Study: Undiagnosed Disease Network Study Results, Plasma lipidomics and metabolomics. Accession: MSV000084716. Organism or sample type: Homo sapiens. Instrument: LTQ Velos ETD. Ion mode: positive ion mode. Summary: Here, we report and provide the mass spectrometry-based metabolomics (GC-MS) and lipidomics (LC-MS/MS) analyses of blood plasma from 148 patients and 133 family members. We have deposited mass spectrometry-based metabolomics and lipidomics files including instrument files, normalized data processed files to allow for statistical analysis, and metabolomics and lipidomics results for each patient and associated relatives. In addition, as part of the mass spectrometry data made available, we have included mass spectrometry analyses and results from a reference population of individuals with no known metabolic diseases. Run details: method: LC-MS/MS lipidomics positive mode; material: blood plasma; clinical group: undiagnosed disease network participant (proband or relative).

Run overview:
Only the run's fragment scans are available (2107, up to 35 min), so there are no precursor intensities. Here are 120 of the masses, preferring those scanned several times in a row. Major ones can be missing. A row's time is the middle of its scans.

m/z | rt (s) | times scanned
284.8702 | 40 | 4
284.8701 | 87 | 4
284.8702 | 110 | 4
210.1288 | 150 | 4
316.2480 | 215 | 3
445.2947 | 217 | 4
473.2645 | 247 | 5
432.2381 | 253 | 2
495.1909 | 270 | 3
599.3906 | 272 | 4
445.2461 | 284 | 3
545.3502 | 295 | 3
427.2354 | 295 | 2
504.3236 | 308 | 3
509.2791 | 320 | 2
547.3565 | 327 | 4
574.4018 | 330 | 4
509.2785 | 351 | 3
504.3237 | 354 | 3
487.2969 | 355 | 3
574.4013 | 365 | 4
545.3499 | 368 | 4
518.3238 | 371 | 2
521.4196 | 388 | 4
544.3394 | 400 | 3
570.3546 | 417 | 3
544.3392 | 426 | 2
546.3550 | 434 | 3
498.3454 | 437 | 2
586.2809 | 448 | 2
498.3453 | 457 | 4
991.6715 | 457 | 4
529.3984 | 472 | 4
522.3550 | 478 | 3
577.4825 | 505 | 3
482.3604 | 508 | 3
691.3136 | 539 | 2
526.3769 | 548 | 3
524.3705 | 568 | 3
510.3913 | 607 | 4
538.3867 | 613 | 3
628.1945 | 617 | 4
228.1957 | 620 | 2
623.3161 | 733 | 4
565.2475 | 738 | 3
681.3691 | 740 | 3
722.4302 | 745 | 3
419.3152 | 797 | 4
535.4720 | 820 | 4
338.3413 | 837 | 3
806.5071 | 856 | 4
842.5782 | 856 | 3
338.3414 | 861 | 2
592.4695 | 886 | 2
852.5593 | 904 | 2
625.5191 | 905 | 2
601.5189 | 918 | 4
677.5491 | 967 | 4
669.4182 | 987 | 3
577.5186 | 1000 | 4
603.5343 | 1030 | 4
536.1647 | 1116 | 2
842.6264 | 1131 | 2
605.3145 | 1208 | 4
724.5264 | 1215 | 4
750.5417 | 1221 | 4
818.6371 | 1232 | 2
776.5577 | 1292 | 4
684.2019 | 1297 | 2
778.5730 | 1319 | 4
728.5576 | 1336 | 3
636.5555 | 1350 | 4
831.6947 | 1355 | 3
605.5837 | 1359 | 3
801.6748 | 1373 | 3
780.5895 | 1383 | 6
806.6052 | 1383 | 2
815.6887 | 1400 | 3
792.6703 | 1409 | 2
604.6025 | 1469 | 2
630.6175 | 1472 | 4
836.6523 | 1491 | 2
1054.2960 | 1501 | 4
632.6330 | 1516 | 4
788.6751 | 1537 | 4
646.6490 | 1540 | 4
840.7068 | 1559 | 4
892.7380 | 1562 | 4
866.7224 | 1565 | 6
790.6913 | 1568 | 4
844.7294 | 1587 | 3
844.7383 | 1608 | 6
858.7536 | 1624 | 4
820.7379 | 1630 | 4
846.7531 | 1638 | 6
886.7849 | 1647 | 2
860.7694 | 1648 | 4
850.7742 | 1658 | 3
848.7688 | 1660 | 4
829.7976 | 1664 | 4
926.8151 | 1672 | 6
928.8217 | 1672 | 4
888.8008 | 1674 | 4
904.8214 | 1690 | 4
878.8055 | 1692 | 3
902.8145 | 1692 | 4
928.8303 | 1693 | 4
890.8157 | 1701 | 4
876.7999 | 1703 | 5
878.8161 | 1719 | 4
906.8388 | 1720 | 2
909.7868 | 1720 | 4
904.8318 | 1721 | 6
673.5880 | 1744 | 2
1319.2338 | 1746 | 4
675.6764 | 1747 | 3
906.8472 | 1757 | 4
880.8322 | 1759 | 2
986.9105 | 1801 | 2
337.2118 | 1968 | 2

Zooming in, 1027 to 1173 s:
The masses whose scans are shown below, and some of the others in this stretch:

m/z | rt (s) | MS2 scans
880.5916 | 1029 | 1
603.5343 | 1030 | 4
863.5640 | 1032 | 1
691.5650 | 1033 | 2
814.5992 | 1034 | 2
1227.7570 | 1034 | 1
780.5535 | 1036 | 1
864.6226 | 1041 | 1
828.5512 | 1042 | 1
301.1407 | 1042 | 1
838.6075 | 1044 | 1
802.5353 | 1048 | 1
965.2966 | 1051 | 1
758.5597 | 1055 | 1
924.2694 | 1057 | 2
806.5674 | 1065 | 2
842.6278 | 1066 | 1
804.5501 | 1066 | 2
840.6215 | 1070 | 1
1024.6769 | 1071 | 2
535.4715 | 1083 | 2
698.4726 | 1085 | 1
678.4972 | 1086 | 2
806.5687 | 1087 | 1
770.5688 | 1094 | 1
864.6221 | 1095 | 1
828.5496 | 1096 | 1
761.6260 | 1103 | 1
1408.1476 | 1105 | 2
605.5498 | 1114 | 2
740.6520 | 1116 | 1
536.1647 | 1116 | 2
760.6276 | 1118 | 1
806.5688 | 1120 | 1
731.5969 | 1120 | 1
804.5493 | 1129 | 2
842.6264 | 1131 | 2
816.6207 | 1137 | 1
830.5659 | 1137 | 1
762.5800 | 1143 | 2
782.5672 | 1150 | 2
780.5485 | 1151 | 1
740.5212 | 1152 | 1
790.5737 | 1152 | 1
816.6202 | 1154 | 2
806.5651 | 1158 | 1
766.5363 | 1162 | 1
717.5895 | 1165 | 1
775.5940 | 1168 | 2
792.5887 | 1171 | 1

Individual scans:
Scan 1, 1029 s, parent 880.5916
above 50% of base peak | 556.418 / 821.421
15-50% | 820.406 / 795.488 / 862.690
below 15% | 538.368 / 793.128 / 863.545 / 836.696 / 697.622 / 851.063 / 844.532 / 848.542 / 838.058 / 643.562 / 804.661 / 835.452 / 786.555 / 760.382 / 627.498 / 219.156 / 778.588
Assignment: Tentative composition C45H87NO13P+. This scan alone may not settle the call.

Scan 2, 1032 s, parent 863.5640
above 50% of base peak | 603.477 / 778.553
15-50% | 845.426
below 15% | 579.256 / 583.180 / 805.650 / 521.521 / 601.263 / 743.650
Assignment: C45H84O13P+; most likely C45H83O13P as [M+H]+. No structure assigned. This scan alone may not settle the call. Estimated probability 0.71.
Fragment ions: 579.256: C26H44O12P+; 603.477: C34H68O6P+

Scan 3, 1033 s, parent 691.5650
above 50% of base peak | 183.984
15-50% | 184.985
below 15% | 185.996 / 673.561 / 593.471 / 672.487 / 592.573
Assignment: Likely inorganic or metal-containing ion. This scan alone may not settle the call. Estimated probability 0.78.

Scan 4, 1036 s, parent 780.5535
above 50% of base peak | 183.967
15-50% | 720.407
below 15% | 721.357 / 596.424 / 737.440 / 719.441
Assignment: Tentative composition C44H79NO8P+. This scan alone may not settle the call. Much of the strong signal is not assigned to this ion.

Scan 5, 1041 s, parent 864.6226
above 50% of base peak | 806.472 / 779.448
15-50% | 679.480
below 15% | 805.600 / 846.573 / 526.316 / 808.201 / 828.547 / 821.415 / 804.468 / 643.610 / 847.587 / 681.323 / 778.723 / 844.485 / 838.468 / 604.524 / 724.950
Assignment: Tentative composition C46H90NO11S+. This scan alone may not settle the call. Much of the strong signal is not assigned to this ion.

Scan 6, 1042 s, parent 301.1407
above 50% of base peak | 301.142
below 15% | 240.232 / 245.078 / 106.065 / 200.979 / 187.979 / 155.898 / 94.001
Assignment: Tentative composition C16H22NaO4+.

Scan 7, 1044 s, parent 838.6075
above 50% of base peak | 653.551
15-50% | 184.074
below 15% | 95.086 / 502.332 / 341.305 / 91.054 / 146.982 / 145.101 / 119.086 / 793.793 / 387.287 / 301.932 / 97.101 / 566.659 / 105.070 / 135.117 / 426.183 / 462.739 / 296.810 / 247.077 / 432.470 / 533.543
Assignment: Fragments with one fitting formula: 145.101 C11H13+, 135.117 C10H15+, 105.070 C8H9+, 97.101 C7H13+, 95.086 C7H11+, 91.054 C7H7+.

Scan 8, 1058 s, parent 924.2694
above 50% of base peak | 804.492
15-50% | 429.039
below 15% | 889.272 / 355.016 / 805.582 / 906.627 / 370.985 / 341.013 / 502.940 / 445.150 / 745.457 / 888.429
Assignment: Likely siloxane background ion. This scan alone may not settle the call. Estimated probability 0.93.

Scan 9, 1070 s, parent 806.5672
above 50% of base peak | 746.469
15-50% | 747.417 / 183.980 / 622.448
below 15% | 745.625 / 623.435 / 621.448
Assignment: Tentative composition C46H81NO8P+. This scan alone may not settle the call. Much of the strong signal is not assigned to this ion.

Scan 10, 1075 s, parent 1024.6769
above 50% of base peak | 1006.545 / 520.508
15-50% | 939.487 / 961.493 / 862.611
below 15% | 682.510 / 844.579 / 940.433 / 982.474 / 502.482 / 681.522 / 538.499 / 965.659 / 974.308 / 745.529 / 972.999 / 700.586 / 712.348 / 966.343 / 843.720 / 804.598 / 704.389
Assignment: Tentative composition C52H98NO18+. Much of the strong signal is not assigned to this ion.

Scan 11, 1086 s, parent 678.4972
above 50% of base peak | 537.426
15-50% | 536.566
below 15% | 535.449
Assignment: Likely inorganic or metal-containing ion. This scan alone may not settle the call. Estimated probability 0.75.

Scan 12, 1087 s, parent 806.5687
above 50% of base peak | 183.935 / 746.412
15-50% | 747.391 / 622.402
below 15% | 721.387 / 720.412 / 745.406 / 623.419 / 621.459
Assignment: Tentative composition C46H81NO8P+. Much of the strong signal is not assigned to this ion.

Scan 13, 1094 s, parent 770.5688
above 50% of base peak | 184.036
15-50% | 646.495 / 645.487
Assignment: Tentative composition C43H81NO8P+. Estimated probability 0.85.
Fragment ions: 184.036: C8H8O5+•; 645.487: C36H70O7P+

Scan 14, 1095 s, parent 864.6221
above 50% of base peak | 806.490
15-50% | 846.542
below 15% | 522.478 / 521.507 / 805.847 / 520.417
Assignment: Tentative composition C46H88NO13+. The selected precursor is its M+2 isotope peak.

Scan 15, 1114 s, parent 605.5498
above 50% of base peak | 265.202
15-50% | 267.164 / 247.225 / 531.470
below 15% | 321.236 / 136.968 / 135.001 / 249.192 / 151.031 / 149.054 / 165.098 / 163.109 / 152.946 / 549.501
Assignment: Composition C39H73O4+; not identified further. This scan alone may not settle the call. Much of the strong signal is not assigned to this ion.

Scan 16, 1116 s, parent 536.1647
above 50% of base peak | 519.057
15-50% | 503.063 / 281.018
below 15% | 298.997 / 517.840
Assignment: Likely siloxane background ion. This scan alone may not settle the call. Estimated probability 0.93.

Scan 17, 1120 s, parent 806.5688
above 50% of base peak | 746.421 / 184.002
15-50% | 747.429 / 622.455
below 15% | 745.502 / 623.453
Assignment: Tentative composition C46H81NO8P+. Much of the strong signal is not assigned to this ion.

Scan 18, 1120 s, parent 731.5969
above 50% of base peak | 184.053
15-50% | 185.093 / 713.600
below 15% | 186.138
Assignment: Tentatively the lipid SM 36:2;O2 (C41H81N2O6P, [M+H]+). The selected precursor is its M+2 isotope peak. Estimated probability 0.55.

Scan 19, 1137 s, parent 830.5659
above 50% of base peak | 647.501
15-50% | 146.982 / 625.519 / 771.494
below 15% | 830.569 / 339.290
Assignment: C46H82NNaO8P+; most likely C46H82NO8P as [M+Na]+. No structure assigned. Estimated probability 0.78.
Fragment ions: 146.982: C2H5NaO4P+; 339.290: C21H39O3+; 771.494: C43H73NaO8P+ (loss of C3H9N); 830.569: precursor

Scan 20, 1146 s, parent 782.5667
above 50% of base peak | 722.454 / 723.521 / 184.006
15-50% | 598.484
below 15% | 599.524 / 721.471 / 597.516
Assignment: Tentative composition C44H81NO8P+. This scan alone may not settle the call.

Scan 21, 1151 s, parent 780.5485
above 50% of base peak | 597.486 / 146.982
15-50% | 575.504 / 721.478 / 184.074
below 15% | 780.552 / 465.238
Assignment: C42H80NNaO8P+; most likely C42H80NO8P as [M+Na]+. No structure assigned. Estimated probability 0.83.
Fragment ions: 146.982: C2H5NaO4P+; 465.238: C23H39NaO6P+; 575.504: C37H67O4+; 721.478: C39H71NaO8P+ (loss of C3H9N); 780.552: precursor

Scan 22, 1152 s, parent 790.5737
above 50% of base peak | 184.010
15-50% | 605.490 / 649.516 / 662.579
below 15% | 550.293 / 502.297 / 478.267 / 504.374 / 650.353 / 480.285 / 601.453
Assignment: Tentative composition C46H81NO7P+. This scan alone may not settle the call.

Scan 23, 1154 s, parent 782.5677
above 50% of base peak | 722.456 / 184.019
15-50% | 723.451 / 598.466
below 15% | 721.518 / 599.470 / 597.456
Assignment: Tentative composition C44H81NO8P+. This scan alone may not settle the call. Much of the strong signal is not assigned to this ion.

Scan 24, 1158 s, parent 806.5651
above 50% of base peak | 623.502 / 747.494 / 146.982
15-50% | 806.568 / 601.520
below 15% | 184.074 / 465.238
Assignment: Probably PC 36:3, C44H82NO8P, as [M+Na]+. Estimated probability 0.83.
Fragment ions: 146.982: C2H5NaO4P+; 601.520: C39H69O4+; 747.494: C41H73NaO8P+ (loss of C3H9N); 806.568: precursor

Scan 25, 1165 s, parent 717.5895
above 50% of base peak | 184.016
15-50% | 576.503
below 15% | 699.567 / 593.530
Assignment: Tentatively the lipid SM 35:1;O2 (C40H81N2O6P, [M+H]+). This scan alone may not settle the call. Estimated probability 0.50.
Fragment ions: 184.016: C7H7NO3P+

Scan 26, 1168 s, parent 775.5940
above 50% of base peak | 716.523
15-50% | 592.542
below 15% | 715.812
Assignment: Probably PC 34:2, C42H80NO8P, as [M+NH4]+. This scan alone may not settle the call. Estimated probability 0.76.
Fragment ions: 592.542: C34H75NO4P+; 716.523: C39H75NO8P+ (loss of C3H9N)

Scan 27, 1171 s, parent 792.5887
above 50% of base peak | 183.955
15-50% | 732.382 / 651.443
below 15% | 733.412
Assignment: Tentative composition C46H83NO7P+. This scan alone may not settle the call.

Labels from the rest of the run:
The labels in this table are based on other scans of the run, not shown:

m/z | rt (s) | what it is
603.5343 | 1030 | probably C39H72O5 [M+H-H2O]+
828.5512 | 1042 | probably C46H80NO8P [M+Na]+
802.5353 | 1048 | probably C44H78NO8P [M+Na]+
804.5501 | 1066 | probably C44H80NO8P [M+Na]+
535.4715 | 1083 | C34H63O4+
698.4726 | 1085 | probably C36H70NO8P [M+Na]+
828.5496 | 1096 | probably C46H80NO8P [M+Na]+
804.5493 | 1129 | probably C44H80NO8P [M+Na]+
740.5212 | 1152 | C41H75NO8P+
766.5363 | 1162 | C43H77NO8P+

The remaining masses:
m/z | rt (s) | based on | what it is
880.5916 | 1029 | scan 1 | tentatively C45H87NO13P+
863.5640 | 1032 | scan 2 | probably C45H83O13P [M+H]+
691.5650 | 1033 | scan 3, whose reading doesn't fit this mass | unknown
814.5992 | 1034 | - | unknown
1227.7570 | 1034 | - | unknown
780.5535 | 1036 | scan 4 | tentatively C44H79NO8P+ (the spectrum may be mixed)
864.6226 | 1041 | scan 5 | tentatively C46H90NO11S+ (the spectrum may be mixed)
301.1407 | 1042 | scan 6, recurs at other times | tentatively C16H22NaO4+ (perhaps background, or a peak's tail)
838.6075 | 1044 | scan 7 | unknown
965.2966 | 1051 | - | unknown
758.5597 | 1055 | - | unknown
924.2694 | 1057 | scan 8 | probably a siloxane background ion
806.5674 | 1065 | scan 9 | tentatively C46H81NO8P+ (the spectrum may be mixed)
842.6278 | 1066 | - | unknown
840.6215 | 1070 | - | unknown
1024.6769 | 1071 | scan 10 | tentatively C52H98NO18+ (the spectrum may be mixed)
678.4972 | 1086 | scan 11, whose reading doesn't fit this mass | unknown
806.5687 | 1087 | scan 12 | tentatively C46H81NO8P+ (the spectrum may be mixed)
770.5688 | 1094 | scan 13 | tentatively C43H81NO8P+
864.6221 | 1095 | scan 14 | perhaps an isotope peak of C46H88NO13+
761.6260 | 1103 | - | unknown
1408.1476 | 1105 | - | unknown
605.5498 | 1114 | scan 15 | probably C39H73O4+ (the spectrum may be mixed)
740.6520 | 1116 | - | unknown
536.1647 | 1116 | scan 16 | probably a siloxane background ion
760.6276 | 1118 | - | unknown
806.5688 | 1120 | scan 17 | tentatively C46H81NO8P+ (the spectrum may be mixed)
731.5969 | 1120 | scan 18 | perhaps an isotope peak of C41H82N2O6P+
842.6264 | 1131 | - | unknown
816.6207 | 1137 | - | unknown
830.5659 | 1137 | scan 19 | probably C46H82NO8P [M+Na]+
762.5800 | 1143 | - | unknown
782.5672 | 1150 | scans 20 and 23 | tentatively C44H81NO8P+
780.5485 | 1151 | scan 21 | probably C42H80NO8P [M+Na]+
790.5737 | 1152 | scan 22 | tentatively C46H81NO7P+
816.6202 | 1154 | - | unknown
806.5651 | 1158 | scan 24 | likely PC 36:3, C44H82NO8P [M+Na]+
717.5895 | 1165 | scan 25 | tentatively SM 35:1;O2, C40H81N2O6P [M+H]+
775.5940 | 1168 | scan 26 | likely PC 34:2, C42H80NO8P [M+NH4]+
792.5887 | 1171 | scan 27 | tentatively C46H83NO7P+